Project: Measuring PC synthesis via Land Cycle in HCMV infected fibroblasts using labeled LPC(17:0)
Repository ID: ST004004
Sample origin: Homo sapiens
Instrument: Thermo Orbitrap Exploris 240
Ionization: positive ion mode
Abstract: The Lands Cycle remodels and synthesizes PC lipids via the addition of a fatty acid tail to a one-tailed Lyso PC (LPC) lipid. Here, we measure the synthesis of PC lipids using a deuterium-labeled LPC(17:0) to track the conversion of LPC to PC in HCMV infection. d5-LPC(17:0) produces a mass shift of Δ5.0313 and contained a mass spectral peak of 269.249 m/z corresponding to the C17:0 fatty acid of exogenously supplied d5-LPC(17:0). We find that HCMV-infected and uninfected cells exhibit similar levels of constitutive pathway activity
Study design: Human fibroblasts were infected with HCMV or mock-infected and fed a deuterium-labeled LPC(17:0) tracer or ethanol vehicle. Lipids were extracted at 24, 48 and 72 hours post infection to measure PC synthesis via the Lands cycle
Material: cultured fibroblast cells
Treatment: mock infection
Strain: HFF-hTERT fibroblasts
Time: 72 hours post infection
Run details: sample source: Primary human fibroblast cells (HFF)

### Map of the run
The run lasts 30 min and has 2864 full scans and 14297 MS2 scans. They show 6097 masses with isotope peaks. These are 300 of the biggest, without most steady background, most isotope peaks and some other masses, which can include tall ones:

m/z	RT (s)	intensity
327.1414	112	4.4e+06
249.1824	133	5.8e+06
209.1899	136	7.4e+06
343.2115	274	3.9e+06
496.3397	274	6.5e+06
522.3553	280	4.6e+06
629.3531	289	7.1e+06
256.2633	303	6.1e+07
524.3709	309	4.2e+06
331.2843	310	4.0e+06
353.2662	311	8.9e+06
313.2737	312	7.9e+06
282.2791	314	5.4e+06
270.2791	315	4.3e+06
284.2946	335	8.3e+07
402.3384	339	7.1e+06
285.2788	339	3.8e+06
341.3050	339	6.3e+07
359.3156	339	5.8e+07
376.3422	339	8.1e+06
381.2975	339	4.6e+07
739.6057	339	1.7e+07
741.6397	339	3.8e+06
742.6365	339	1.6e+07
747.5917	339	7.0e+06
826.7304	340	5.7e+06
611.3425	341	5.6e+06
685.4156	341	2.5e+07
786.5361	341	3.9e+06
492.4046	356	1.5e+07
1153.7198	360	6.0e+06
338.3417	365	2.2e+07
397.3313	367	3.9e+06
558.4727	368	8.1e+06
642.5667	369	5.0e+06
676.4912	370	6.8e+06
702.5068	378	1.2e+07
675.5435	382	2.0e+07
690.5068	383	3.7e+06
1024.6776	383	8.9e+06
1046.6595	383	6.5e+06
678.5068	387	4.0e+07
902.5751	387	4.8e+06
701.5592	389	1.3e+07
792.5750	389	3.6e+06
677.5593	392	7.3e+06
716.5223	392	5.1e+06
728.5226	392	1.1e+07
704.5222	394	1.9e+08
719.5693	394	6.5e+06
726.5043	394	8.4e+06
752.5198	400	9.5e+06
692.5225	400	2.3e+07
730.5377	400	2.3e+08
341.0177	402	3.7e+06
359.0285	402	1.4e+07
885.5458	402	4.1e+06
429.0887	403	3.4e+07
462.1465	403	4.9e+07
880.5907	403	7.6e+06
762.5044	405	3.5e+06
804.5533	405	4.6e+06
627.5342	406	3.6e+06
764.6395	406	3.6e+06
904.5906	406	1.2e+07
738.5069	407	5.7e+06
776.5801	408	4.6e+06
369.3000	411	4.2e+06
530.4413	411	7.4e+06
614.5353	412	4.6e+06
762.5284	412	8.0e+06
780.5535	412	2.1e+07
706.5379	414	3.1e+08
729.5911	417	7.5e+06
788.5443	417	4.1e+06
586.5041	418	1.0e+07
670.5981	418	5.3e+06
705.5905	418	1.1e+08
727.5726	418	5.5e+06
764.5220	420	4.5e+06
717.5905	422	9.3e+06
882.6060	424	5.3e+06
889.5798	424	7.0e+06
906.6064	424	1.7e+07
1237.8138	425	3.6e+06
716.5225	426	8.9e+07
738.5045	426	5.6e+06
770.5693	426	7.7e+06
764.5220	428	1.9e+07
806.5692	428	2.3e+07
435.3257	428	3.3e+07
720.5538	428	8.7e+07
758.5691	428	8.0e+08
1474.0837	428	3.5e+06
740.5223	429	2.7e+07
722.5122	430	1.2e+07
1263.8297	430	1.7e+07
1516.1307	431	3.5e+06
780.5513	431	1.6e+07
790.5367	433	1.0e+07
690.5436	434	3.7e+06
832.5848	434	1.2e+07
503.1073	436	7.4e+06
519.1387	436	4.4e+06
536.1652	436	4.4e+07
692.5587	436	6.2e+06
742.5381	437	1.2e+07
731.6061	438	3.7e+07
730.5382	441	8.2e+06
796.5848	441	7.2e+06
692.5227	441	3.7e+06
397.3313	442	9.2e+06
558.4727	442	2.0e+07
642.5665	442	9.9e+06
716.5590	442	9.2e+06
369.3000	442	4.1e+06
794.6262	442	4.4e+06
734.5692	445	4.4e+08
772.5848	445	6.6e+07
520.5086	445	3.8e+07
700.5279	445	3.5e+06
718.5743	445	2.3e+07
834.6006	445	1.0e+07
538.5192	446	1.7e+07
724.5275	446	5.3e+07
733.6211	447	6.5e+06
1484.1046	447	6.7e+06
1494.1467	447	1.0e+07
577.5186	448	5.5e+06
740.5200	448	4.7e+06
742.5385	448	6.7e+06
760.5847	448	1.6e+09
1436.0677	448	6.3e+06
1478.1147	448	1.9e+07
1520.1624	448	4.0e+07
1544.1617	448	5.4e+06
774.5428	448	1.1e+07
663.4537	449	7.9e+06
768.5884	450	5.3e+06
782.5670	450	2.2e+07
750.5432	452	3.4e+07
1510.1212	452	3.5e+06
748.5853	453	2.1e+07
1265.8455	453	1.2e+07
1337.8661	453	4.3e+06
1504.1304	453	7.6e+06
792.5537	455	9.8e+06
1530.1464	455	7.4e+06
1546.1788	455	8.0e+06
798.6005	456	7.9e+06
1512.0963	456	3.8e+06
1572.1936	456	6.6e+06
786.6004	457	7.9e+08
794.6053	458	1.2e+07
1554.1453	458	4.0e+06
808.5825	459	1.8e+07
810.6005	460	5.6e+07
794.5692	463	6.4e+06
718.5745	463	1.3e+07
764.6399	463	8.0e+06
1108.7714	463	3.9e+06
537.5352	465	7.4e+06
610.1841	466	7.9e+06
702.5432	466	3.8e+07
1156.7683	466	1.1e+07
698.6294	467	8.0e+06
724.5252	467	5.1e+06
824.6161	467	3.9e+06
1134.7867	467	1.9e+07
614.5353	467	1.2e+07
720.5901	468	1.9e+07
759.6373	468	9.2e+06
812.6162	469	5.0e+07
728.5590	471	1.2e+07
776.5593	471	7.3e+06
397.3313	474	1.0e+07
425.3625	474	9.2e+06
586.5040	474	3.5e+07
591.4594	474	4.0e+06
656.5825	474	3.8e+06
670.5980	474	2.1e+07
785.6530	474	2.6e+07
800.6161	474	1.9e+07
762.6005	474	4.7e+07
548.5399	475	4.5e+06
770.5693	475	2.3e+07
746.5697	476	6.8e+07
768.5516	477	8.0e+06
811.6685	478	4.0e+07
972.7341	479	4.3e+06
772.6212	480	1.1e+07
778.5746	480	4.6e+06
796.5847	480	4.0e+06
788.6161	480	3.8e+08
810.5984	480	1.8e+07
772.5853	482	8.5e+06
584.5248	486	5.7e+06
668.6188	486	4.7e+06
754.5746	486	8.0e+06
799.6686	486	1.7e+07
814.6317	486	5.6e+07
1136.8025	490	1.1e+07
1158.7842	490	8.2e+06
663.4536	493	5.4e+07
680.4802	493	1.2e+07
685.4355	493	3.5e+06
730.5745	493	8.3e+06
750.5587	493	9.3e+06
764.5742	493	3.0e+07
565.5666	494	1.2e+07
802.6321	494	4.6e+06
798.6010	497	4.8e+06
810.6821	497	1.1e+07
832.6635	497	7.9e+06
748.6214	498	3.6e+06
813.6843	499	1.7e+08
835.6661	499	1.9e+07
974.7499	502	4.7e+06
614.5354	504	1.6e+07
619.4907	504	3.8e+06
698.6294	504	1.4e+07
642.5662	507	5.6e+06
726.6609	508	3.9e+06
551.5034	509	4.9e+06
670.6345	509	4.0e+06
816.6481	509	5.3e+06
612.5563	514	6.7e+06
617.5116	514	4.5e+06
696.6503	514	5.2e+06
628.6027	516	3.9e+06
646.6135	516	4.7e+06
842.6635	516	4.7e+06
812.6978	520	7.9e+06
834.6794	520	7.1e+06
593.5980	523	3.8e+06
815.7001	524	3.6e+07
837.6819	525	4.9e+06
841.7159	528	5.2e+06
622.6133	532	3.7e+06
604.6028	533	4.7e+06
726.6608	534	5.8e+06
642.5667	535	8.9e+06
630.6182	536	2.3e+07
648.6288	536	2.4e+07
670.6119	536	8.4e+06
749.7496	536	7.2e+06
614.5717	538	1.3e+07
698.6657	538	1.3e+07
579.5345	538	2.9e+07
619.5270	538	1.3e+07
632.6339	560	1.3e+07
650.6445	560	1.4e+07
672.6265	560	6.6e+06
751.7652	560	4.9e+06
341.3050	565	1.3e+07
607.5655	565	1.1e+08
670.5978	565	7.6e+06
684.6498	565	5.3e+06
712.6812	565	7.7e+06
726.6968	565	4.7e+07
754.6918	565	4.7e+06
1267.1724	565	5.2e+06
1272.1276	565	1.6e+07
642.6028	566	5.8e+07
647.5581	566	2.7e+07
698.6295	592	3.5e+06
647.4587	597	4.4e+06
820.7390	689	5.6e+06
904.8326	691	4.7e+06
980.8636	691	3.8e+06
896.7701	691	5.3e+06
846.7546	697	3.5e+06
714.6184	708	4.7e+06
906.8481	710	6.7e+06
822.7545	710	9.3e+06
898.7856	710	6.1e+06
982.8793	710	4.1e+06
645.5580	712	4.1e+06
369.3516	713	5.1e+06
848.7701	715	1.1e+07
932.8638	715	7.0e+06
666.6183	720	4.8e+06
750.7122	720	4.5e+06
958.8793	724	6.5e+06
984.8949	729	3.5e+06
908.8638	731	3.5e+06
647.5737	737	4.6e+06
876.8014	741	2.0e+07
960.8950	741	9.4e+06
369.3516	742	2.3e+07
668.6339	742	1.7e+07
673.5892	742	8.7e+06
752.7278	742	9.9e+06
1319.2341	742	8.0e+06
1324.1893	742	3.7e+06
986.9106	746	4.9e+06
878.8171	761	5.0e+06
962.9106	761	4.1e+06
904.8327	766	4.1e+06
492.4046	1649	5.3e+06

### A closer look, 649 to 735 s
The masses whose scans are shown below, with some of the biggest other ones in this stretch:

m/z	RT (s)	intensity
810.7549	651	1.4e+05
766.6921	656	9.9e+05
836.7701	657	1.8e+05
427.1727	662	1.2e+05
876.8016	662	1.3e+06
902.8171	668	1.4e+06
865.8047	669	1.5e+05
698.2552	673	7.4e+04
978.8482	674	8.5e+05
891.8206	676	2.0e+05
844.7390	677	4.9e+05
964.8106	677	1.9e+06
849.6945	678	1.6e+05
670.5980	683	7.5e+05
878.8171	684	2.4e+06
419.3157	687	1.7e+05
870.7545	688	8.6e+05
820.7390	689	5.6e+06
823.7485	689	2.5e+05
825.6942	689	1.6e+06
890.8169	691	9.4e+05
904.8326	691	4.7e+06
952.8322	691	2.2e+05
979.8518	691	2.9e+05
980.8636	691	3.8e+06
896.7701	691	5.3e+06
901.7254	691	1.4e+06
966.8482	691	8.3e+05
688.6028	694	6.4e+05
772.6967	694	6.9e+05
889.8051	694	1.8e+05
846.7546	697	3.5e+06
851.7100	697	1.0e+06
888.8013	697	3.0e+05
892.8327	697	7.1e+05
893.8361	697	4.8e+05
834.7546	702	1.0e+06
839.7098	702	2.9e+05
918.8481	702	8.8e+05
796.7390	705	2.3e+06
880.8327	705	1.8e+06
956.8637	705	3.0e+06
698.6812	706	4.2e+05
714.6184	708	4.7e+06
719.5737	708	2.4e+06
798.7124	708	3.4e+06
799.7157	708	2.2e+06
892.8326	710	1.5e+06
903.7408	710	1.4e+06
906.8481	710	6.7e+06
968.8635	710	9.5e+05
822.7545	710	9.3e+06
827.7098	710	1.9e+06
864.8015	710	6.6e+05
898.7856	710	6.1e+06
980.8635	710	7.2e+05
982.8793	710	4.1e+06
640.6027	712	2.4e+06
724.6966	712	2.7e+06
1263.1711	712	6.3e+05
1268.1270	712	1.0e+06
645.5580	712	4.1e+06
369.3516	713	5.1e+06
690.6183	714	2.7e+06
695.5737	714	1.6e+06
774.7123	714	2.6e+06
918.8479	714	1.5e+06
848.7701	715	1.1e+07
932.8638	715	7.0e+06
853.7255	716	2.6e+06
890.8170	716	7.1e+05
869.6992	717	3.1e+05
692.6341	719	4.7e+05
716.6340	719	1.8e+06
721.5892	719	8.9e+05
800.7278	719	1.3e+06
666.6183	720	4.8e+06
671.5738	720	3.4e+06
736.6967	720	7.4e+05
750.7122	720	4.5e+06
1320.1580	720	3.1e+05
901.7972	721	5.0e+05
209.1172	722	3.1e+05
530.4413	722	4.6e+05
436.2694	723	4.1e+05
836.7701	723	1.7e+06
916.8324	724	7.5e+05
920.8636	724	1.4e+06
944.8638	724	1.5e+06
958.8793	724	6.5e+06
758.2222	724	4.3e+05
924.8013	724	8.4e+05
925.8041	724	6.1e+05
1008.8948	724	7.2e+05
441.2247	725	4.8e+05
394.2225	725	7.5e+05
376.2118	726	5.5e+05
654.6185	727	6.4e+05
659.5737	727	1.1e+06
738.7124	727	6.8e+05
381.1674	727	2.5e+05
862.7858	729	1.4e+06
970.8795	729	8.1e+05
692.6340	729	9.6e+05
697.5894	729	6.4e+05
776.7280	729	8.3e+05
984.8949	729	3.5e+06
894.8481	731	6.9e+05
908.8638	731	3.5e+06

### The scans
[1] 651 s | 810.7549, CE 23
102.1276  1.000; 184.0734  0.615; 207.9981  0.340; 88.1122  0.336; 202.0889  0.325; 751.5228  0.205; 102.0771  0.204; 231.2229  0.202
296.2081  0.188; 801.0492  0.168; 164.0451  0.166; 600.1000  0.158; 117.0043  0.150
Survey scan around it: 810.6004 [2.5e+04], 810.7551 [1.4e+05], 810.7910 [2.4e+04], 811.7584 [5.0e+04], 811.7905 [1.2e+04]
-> No confident formula. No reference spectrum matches.

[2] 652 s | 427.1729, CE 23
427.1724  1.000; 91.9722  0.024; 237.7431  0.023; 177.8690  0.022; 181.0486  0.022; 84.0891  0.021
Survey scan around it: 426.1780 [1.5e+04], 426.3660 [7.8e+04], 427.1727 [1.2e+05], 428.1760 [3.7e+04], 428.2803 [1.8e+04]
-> Best ion formula, uncertain: C22H28NaO7+.

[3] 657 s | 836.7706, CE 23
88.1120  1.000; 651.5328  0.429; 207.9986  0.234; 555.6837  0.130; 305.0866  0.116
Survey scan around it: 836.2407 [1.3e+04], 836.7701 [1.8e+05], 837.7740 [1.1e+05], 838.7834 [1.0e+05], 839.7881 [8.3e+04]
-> Best ion formula, uncertain: C52H102NO6+. A better scan would help confirm this.

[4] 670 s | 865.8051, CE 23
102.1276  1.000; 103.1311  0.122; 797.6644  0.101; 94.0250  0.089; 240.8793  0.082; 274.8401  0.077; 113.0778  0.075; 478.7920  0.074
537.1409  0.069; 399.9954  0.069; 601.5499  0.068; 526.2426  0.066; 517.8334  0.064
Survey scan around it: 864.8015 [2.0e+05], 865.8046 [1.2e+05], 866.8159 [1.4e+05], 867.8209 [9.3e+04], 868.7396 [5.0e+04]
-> Ion formula C54H106NO6+; adduct and structure open. What was isolated is the M+1 isotope of that ion.

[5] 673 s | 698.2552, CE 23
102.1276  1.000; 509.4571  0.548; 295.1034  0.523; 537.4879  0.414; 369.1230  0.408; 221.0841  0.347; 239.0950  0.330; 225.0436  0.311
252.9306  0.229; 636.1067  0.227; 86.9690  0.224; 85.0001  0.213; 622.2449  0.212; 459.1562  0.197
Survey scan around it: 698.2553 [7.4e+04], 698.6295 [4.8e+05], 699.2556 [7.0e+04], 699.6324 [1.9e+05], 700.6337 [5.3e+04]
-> No confident formula. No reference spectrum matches. The spectrum may be mixed.

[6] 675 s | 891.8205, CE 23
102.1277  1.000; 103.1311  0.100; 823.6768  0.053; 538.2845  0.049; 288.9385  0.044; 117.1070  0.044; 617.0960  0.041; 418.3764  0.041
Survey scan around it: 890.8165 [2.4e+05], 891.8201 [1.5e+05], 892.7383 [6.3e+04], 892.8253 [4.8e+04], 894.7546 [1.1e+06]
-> Best ion formula, uncertain: C56H108NO6+. What was isolated is the M+1 isotope of that ion.

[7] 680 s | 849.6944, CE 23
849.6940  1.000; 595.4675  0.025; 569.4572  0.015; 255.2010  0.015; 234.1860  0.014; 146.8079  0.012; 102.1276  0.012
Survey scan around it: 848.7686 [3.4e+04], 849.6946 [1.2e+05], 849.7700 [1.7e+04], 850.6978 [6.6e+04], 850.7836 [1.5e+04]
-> Best ion formula, uncertain: C53H94NaO6+. A better scan would help confirm this.

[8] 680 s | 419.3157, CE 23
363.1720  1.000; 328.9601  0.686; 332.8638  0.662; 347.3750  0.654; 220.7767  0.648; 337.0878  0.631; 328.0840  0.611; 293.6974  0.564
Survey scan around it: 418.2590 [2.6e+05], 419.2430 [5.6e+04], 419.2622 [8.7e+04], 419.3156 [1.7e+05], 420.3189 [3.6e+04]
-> Best ion formula, uncertain: C26H43O4+. A better scan would help confirm this. Much of the strong signal is not assigned to this ion.

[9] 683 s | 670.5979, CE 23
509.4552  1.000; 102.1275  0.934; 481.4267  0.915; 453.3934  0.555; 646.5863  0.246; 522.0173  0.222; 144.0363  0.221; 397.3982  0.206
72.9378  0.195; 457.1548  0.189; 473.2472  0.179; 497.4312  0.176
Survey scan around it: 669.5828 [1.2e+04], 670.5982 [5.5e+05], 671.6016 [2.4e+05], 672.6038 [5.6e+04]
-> Ion formula C40H80NO6+; adduct and structure open.

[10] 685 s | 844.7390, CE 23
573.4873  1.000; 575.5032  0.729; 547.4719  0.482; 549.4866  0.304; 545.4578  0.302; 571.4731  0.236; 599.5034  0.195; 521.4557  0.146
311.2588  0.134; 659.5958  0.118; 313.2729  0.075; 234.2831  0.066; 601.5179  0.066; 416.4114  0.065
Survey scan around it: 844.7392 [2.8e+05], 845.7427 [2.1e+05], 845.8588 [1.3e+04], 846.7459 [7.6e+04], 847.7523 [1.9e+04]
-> Lipid: TG 50:4 (C53H94O6, [M+NH4]+). Only the total of carbons and double bonds is known.
Peak formulas, by exact mass:
- 311.2588 = C19H35O3+
- 313.2729 = C19H37O3+
- 521.4557 = C33H61O4+
- 545.4578 = C35H61O4+
- 547.4719 = C35H63O4+
- 549.4866 = C35H65O4+
- 571.4731 = C37H63O4+
- 573.4873 = C37H65O4+
- 575.5032 = C37H67O4+
- 599.5034 = C39H67O4+
- 601.5179 = C39H69O4+
- 659.5958 = C43H79O4+ (C10H19NO2 lost)

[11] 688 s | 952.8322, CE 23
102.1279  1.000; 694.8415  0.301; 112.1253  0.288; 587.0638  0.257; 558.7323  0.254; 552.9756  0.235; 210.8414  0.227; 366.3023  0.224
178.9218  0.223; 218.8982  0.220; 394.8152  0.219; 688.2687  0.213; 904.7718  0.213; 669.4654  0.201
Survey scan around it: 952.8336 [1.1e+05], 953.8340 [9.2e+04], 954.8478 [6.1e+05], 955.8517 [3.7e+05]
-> Best ion formula, uncertain: C61H110NO6+. Much of the strong signal is not assigned to this ion.

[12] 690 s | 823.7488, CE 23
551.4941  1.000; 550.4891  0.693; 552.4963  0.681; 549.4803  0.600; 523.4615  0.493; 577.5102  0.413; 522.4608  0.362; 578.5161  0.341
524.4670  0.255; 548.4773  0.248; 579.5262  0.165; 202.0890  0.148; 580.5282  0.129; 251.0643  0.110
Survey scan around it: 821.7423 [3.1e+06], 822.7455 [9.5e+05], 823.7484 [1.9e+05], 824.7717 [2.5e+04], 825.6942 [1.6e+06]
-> Best ion formula, uncertain: C50H99N2O6+. This ion alone may not settle the call.

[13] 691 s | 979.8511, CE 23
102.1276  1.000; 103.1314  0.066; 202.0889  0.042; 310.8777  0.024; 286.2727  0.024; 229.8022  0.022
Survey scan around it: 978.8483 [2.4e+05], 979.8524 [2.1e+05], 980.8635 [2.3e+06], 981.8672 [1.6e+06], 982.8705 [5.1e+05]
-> Ion formula C63H112NO6+; adduct and structure open. Likely class: Glycerolipids. What was isolated is the M+1 isotope of that ion.

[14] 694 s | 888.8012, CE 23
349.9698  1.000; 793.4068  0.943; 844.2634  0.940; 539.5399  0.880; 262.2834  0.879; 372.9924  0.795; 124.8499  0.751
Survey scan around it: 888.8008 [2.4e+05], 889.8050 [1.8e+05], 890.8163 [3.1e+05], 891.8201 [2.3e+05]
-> Best ion formula, uncertain: C56H106NO6+. Much of the strong signal is not assigned to this ion.

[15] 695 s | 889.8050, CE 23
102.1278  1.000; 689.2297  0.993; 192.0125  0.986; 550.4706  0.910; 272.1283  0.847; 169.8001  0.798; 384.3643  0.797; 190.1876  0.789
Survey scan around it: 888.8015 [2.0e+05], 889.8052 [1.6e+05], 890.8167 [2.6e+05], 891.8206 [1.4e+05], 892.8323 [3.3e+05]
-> Best ion formula, uncertain: C56H106NO6+. What was isolated is the M+1 isotope of that ion.

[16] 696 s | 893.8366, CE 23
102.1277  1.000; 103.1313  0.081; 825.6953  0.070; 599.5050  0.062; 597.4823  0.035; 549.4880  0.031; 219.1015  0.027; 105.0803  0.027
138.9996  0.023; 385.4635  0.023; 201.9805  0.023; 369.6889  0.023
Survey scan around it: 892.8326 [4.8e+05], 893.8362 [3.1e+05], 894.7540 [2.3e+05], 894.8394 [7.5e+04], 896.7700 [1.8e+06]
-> Best ion formula, uncertain: C56H110NO6+. What was isolated is the M+1 isotope of that ion.

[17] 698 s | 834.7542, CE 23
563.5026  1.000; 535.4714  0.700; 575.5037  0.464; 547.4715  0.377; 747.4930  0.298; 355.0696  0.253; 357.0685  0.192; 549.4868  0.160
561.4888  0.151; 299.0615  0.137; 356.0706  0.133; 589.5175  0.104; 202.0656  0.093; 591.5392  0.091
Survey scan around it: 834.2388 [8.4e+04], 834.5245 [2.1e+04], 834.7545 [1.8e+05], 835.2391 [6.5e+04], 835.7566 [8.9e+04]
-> triacylglycerol; TG 49:2; C52H96O6; [M+NH4]+. Only the total of carbons and double bonds is known.
Peak formulas, by exact mass:
- 535.4714 = C34H63O4+
- 547.4715 = C35H63O4+
- 549.4868 = C35H65O4+
- 561.4888 = C36H65O4+
- 563.5026 = C36H67O4+
- 575.5037 = C37H67O4+
- 589.5175 = C38H69O4+

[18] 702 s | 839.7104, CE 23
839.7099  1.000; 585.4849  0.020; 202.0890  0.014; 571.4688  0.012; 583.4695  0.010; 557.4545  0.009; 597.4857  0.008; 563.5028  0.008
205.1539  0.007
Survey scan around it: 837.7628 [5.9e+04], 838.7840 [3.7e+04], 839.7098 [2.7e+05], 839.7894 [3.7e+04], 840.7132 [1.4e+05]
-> Elutes with scan 17, and together they fit one molecule, C52H96O6, as [M+NH4]+ there and [M+Na]+ here. That would make the ion C52H96NaO6+.
Peak formulas, by exact mass:
- 557.4545 = C34H62NaO4+
- 563.5028 = C36H67O4+
- 571.4688 = C35H64NaO4+
- 583.4695 = C36H64NaO4+
- 585.4849 = C36H66NaO4+
- 597.4857 = C37H66NaO4+
- 839.7099 = precursor

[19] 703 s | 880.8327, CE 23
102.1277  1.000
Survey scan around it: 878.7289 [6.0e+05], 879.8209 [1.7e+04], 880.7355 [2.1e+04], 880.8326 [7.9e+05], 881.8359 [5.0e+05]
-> Ion formula C55H110NO6+; adduct and structure open.

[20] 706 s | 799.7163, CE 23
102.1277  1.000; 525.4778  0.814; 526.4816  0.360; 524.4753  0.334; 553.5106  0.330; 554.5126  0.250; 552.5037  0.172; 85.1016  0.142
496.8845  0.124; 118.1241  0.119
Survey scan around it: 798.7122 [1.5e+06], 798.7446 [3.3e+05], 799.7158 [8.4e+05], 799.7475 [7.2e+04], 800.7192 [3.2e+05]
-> No confident formula. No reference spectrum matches.

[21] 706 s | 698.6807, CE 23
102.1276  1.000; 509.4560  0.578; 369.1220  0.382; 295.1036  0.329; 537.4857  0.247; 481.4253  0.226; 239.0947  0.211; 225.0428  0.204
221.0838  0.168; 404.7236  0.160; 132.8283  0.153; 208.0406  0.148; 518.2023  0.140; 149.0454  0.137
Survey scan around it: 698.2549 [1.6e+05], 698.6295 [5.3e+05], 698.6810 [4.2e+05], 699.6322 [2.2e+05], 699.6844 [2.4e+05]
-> Best ion formula, uncertain: C47H88NO2+. Much of the strong signal is not assigned to this ion. The spectrum may be mixed.

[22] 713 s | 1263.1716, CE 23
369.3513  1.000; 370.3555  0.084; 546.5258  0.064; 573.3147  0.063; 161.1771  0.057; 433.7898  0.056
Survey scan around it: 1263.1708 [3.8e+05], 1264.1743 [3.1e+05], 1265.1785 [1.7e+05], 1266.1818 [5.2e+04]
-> Tentatively the lipid CE 16:1 (C43H74O2, [2M+NH4]+). This ion alone may not settle the call.
Peak formulas, by exact mass:
- 369.3513 = C27H45+

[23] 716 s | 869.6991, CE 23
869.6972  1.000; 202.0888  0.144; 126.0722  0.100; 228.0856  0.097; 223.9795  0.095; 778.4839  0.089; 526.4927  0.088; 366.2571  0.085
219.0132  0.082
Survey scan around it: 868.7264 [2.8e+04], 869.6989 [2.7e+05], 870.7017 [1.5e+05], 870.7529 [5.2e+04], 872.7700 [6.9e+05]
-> Ion formula C53H98KO6+; adduct and structure open. This ion alone may not settle the call.

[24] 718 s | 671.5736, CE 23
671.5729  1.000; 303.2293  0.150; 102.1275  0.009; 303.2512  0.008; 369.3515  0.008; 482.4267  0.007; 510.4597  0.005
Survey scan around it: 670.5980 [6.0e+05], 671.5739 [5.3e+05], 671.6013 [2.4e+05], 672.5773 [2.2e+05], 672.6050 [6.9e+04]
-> Probably CE 18:2, C45H76O2, as [M+Na]+.
Peak formulas, by exact mass:
- 303.2293 = C18H32NaO2+
- 369.3515 = C27H45+
- 671.5729 = precursor

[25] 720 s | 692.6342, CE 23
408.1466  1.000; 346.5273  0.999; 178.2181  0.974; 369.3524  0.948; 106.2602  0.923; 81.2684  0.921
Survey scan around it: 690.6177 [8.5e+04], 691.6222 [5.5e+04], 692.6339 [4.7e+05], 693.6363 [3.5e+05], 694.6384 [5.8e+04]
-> Best ion formula, uncertain: C47H82NO2+. Much of the strong signal is not assigned to this ion.

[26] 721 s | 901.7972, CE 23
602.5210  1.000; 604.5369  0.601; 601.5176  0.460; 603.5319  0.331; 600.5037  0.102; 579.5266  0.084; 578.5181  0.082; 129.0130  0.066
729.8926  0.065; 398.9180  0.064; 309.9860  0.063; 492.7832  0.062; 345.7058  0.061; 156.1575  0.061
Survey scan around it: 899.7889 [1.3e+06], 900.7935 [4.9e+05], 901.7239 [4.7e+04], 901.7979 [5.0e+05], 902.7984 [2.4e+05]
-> Best ion formula, uncertain: C56H105N2O6+. This ion alone may not settle the call.
Peak formulas, by exact mass:
- 601.5176 = C39H69O4+
- 603.5319 = C34H71N2O6+

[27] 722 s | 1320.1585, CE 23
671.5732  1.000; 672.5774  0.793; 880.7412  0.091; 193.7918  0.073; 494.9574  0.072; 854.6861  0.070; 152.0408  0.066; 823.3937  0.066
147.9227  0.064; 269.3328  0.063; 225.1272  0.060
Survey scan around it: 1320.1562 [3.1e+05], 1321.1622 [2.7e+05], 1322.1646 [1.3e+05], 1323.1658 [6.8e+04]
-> Appears at about the same time as scan 24, and the two masses fit one molecule, C45H76O2, as [M+Na]+ there and [2M+Na]+ here. So this ion is probably C90H152NaO4+.

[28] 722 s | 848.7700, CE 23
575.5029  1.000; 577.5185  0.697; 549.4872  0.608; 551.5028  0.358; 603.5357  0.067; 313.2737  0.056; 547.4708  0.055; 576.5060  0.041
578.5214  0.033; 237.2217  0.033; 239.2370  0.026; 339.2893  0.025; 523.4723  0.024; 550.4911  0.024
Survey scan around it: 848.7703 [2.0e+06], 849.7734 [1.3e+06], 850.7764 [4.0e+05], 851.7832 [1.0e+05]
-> Elutes with scan 23, and together they fit one molecule, C53H98O6, as [M+K]+ there and [M+NH4]+ here. Lipid: TG 50:2 (C53H98O6, [M+NH4]+). Sum composition; the individual chains are not resolved.
Peak formulas, by exact mass:
- 313.2737 = C19H37O3+
- 547.4708 = C35H63O4+
- 549.4872 = C35H65O4+
- 551.5028 = C35H67O4+
- 575.5029 = C37H67O4+
- 577.5185 = C37H69O4+
- 603.5357 = C39H71O4+

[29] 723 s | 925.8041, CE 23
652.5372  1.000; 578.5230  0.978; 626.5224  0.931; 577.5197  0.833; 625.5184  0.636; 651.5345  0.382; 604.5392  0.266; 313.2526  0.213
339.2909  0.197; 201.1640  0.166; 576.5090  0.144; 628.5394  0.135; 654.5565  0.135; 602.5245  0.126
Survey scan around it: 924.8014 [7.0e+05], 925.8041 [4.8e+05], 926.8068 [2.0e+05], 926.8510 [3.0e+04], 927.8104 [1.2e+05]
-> Ion formula C59H106NO6+; adduct and structure open. What was isolated is the M+1 isotope of that ion.

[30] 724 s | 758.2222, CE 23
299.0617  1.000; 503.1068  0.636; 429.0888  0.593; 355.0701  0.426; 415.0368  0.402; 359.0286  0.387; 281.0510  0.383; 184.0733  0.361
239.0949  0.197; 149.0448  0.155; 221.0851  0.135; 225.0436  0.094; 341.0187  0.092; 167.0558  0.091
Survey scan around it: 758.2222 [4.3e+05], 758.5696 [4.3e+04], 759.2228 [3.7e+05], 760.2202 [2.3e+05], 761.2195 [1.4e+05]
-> No confident formula. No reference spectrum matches.

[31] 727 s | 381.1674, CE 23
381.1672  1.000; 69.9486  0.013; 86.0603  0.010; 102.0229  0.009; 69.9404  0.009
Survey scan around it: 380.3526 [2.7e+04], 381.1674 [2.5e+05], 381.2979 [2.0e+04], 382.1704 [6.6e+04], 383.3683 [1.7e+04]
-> Best ion formula, uncertain: C21H26NaO5+. This ion alone may not settle the call.

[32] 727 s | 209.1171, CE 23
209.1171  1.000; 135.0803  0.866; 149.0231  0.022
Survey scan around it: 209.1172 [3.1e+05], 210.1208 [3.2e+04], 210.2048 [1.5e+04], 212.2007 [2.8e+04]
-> C12H17O3+; most likely C12H16O3 as [M+H]+. No structure assigned.
Peak formulas, by exact mass:
- 135.0803 = C9H11O+ (C3H6O2 lost)
- 209.1171 = precursor

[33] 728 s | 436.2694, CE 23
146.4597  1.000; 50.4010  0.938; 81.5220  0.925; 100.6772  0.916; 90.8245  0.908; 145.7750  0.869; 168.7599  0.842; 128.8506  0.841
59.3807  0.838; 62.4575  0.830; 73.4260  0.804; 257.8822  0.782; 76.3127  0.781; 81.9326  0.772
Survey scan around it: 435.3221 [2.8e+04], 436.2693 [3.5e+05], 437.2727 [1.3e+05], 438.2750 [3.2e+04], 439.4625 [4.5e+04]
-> Best ion formula, uncertain: C24H38NO6+. A better scan would help confirm this. Much of the strong signal is not assigned to this ion.

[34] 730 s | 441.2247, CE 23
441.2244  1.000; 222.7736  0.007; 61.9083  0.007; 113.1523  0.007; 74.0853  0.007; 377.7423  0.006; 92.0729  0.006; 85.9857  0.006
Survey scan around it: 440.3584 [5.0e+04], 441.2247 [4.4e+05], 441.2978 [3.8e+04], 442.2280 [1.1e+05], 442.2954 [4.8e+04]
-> Best ion formula, uncertain: C24H34NaO6+. This ion alone may not settle the call.

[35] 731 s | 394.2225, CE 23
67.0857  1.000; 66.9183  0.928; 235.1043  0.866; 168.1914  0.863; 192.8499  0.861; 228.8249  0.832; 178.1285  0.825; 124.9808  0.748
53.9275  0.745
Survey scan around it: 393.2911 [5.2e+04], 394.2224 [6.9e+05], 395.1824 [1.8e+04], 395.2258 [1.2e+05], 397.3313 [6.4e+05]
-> Best ion formula, uncertain: C21H32NO6+. A better scan would help confirm this. Much of the strong signal is not assigned to this ion.

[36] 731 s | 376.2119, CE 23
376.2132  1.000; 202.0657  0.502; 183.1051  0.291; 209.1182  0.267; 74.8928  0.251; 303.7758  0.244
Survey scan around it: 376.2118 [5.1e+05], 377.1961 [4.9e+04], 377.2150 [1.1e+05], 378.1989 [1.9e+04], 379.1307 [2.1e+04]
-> Best ion formula, uncertain: C21H30NO5+. A better scan would help confirm this.
Peak formulas, by exact mass:
- 183.1051 = C13H13N+•
- 202.0657 = C15H8N+
- 376.2132 = precursor

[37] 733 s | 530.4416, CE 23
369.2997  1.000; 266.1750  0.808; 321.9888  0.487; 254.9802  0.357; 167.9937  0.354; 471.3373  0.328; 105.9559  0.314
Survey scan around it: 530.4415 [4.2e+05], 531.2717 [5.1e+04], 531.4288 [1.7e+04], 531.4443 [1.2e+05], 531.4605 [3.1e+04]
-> Best ion formula, uncertain: C30H60NO6+.

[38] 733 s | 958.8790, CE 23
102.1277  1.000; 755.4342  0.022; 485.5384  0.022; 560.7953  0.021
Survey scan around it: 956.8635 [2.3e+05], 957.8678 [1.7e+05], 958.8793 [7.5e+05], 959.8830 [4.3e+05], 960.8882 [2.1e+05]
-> Best ion formula, uncertain: C61H116NO6+. Likely class: Glycerolipids.

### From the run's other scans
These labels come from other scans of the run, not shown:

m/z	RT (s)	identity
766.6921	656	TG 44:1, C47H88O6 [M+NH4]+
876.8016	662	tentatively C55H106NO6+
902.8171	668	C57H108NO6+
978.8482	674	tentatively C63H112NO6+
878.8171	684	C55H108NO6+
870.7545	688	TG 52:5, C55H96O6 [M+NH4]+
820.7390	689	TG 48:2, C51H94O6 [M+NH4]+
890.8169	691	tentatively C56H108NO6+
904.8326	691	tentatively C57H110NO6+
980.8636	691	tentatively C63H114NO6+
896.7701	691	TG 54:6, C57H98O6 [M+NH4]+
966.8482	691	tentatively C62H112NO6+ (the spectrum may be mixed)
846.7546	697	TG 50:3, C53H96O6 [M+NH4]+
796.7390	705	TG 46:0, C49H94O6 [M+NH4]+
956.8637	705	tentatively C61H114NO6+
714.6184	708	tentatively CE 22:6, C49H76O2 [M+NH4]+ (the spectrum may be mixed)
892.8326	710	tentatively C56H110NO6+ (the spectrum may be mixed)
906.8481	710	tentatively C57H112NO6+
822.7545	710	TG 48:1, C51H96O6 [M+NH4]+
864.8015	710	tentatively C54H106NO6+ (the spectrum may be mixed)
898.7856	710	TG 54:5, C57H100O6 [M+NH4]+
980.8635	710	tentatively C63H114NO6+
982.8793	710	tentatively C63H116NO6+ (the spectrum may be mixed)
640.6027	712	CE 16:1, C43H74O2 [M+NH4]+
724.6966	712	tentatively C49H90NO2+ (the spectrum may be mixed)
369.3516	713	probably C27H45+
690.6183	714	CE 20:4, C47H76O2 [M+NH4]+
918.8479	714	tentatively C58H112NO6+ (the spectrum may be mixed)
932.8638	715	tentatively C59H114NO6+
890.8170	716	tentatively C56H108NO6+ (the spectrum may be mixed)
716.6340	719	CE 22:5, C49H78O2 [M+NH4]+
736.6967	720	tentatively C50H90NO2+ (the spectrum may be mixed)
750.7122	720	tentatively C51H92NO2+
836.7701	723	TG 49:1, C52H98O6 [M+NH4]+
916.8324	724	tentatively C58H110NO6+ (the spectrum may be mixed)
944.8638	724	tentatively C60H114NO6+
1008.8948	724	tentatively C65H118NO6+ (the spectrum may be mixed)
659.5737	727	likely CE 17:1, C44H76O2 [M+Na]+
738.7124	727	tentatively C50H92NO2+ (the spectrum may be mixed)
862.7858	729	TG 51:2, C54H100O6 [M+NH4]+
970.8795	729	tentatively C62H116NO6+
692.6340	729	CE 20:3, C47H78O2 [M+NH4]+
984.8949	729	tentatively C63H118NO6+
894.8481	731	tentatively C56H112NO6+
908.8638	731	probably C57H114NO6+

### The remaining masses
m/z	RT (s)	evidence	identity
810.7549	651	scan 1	unlabelled
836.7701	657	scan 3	tentatively C52H102NO6+
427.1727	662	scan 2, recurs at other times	tentatively C22H28NaO7+ (perhaps background, or a peak's tail)
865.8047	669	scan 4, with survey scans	probably an isotope peak of 864.8014
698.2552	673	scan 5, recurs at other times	unlabelled (perhaps background, or a peak's tail)
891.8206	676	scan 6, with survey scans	probably an isotope peak of 890.8168
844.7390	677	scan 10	TG 50:4, C53H94O6 [M+NH4]+
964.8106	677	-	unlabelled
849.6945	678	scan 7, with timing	probably [M+Na]+ of the molecule that gives 844.7390 (TG 50:4)
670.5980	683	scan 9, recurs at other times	probably C40H80NO6+ (perhaps background, or a peak's tail)
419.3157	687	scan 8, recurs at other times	tentatively C26H43O4+ (the spectrum may be mixed) (perhaps background, or a peak's tail)
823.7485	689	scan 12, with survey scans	probably an isotope peak of 820.7390, and not the ion that its scan alone suggests
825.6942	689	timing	probably [M+Na]+ of the molecule that gives 820.7390 (TG 48:2)
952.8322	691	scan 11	tentatively C61H110NO6+ (the spectrum may be mixed)
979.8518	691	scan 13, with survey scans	probably an isotope peak of 978.8481
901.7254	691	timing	probably [M+Na]+ of the molecule that gives 896.7701 (TG 54:6)
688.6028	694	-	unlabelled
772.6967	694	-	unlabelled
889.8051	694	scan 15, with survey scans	probably an isotope peak of 888.8013
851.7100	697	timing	probably [M+Na]+ of the molecule that gives 846.7546 (TG 50:3)
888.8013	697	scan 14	tentatively C56H106NO6+ (the spectrum may be mixed)
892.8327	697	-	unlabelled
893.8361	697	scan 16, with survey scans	probably an isotope peak of 892.8327
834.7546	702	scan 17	TG 49:2, C52H96O6 [M+NH4]+
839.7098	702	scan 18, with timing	probably [M+Na]+ of the molecule that gives 834.7546 (TG 49:2)
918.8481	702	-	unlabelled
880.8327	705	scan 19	C55H110NO6+
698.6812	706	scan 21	tentatively C47H88NO2+ (the spectrum may be mixed)
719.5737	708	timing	probably [M+Na]+ of the molecule that gives 714.6184 (tentatively CE 22:6)
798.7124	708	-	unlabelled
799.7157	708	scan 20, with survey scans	probably an isotope peak of 798.7124
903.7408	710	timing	probably [M+Na]+ of the molecule that gives 898.7856 (TG 54:5)
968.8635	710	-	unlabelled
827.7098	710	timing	probably [M+Na]+ of the molecule that gives 822.7545 (TG 48:1)
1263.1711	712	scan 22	tentatively CE 16:1, C43H74O2 [2M+NH4]+
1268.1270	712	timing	probably [2M+Na]+ of the molecule that gives 640.6027 (CE 16:1)
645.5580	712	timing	probably [M+Na]+ of the molecule that gives 640.6027 (CE 16:1)
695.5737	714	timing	probably [M+Na]+ of the molecule that gives 690.6183 (CE 20:4)
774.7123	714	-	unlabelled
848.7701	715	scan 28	TG 50:2, C53H98O6 [M+NH4]+
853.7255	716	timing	probably [M+Na]+ of the molecule that gives 848.7701 (TG 50:2)
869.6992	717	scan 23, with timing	probably [M+K]+ of the molecule that gives 848.7701 (TG 50:2)
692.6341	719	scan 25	tentatively C47H82NO2+ (the spectrum may be mixed)
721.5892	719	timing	probably [M+Na]+ of the molecule that gives 716.6340 (CE 22:5)
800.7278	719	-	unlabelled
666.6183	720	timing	probably [M+NH4]+ of the molecule that gives 671.5738 (likely CE 18:2)
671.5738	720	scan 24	likely CE 18:2, C45H76O2 [M+Na]+
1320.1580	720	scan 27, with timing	probably [2M+Na]+ of the molecule that gives 671.5738 (likely CE 18:2)
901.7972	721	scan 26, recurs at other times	tentatively C56H105N2O6+ (perhaps background, or a peak's tail)
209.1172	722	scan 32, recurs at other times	probably C12H16O3 [M+H]+ (perhaps background, or a peak's tail)
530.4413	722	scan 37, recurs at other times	tentatively C30H60NO6+ (perhaps background, or a peak's tail)
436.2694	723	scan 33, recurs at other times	tentatively C24H38NO6+ (the spectrum may be mixed) (perhaps background, or a peak's tail)
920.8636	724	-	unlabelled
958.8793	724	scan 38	tentatively C61H116NO6+
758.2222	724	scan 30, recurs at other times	unlabelled (perhaps background, or a peak's tail)
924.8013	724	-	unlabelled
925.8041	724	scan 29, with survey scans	probably an isotope peak of 924.8013
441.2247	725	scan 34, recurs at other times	tentatively C24H34NaO6+ (perhaps background, or a peak's tail)
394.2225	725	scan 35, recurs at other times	tentatively C21H32NO6+ (the spectrum may be mixed) (perhaps background, or a peak's tail)
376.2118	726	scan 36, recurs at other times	tentatively C21H30NO5+ (perhaps background, or a peak's tail)
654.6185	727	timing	probably [M+NH4]+ of the molecule that gives 659.5737 (likely CE 17:1)
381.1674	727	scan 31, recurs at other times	tentatively C21H26NaO5+ (perhaps background, or a peak's tail)
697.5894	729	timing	probably [M+Na]+ of the molecule that gives 692.6340 (CE 20:3)
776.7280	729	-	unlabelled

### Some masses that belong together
- At 677 s, 2 masses probably come from one molecule, TG 50:4 (C53H94O6): 844.7390 [M+NH4]+ and 849.6945 [M+Na]+.
- At 689 s, 2 masses probably come from one molecule, TG 48:2 (C51H94O6): 820.7390 [M+NH4]+ and 825.6942 [M+Na]+.
- At 691 s, 2 masses probably come from one molecule, TG 54:6 (C57H98O6): 896.7701 [M+NH4]+ and 901.7254 [M+Na]+.
- At 697 s, 2 masses probably come from one molecule, TG 50:3 (C53H96O6): 846.7546 [M+NH4]+ and 851.7100 [M+Na]+.
- At 702 s, 2 masses probably come from one molecule, TG 49:2 (C52H96O6): 834.7546 [M+NH4]+ and 839.7098 [M+Na]+.
- At 708 s, 2 masses probably come from one molecule, tentatively CE 22:6 (C49H76O2): 714.6184 [M+NH4]+ and 719.5737 [M+Na]+.
- At 710 s, 2 masses probably come from one molecule, TG 48:1 (C51H96O6): 822.7545 [M+NH4]+ and 827.7098 [M+Na]+.
- At 710 s, 2 masses probably come from one molecule, TG 54:5 (C57H100O6): 898.7856 [M+NH4]+ and 903.7408 [M+Na]+.
- At 712 s, 3 masses probably come from one molecule, CE 16:1 (C43H74O2): 640.6027 [M+NH4]+, 645.5580 [M+Na]+ and 1268.1270 [2M+Na]+.
- At 714 s, 2 masses probably come from one molecule, CE 20:4 (C47H76O2): 690.6183 [M+NH4]+ and 695.5737 [M+Na]+.
- At 715 s, 3 masses probably come from one molecule, TG 50:2 (C53H98O6): 848.7701 [M+NH4]+, 853.7255 [M+Na]+ and 869.6992 [M+K]+.
- At 719 s, 2 masses probably come from one molecule, CE 22:5 (C49H78O2): 716.6340 [M+NH4]+ and 721.5892 [M+Na]+.
- At 720 s, 3 masses probably come from one molecule, likely CE 18:2 (C45H76O2): 671.5738 [M+Na]+, 666.6183 [M+NH4]+ and 1320.1580 [2M+Na]+.
- At 727 s, 2 masses probably come from one molecule, likely CE 17:1 (C44H76O2): 659.5737 [M+Na]+ and 654.6185 [M+NH4]+.
- At 729 s, 2 masses probably come from one molecule, CE 20:3 (C47H78O2): 692.6340 [M+NH4]+ and 697.5894 [M+Na]+.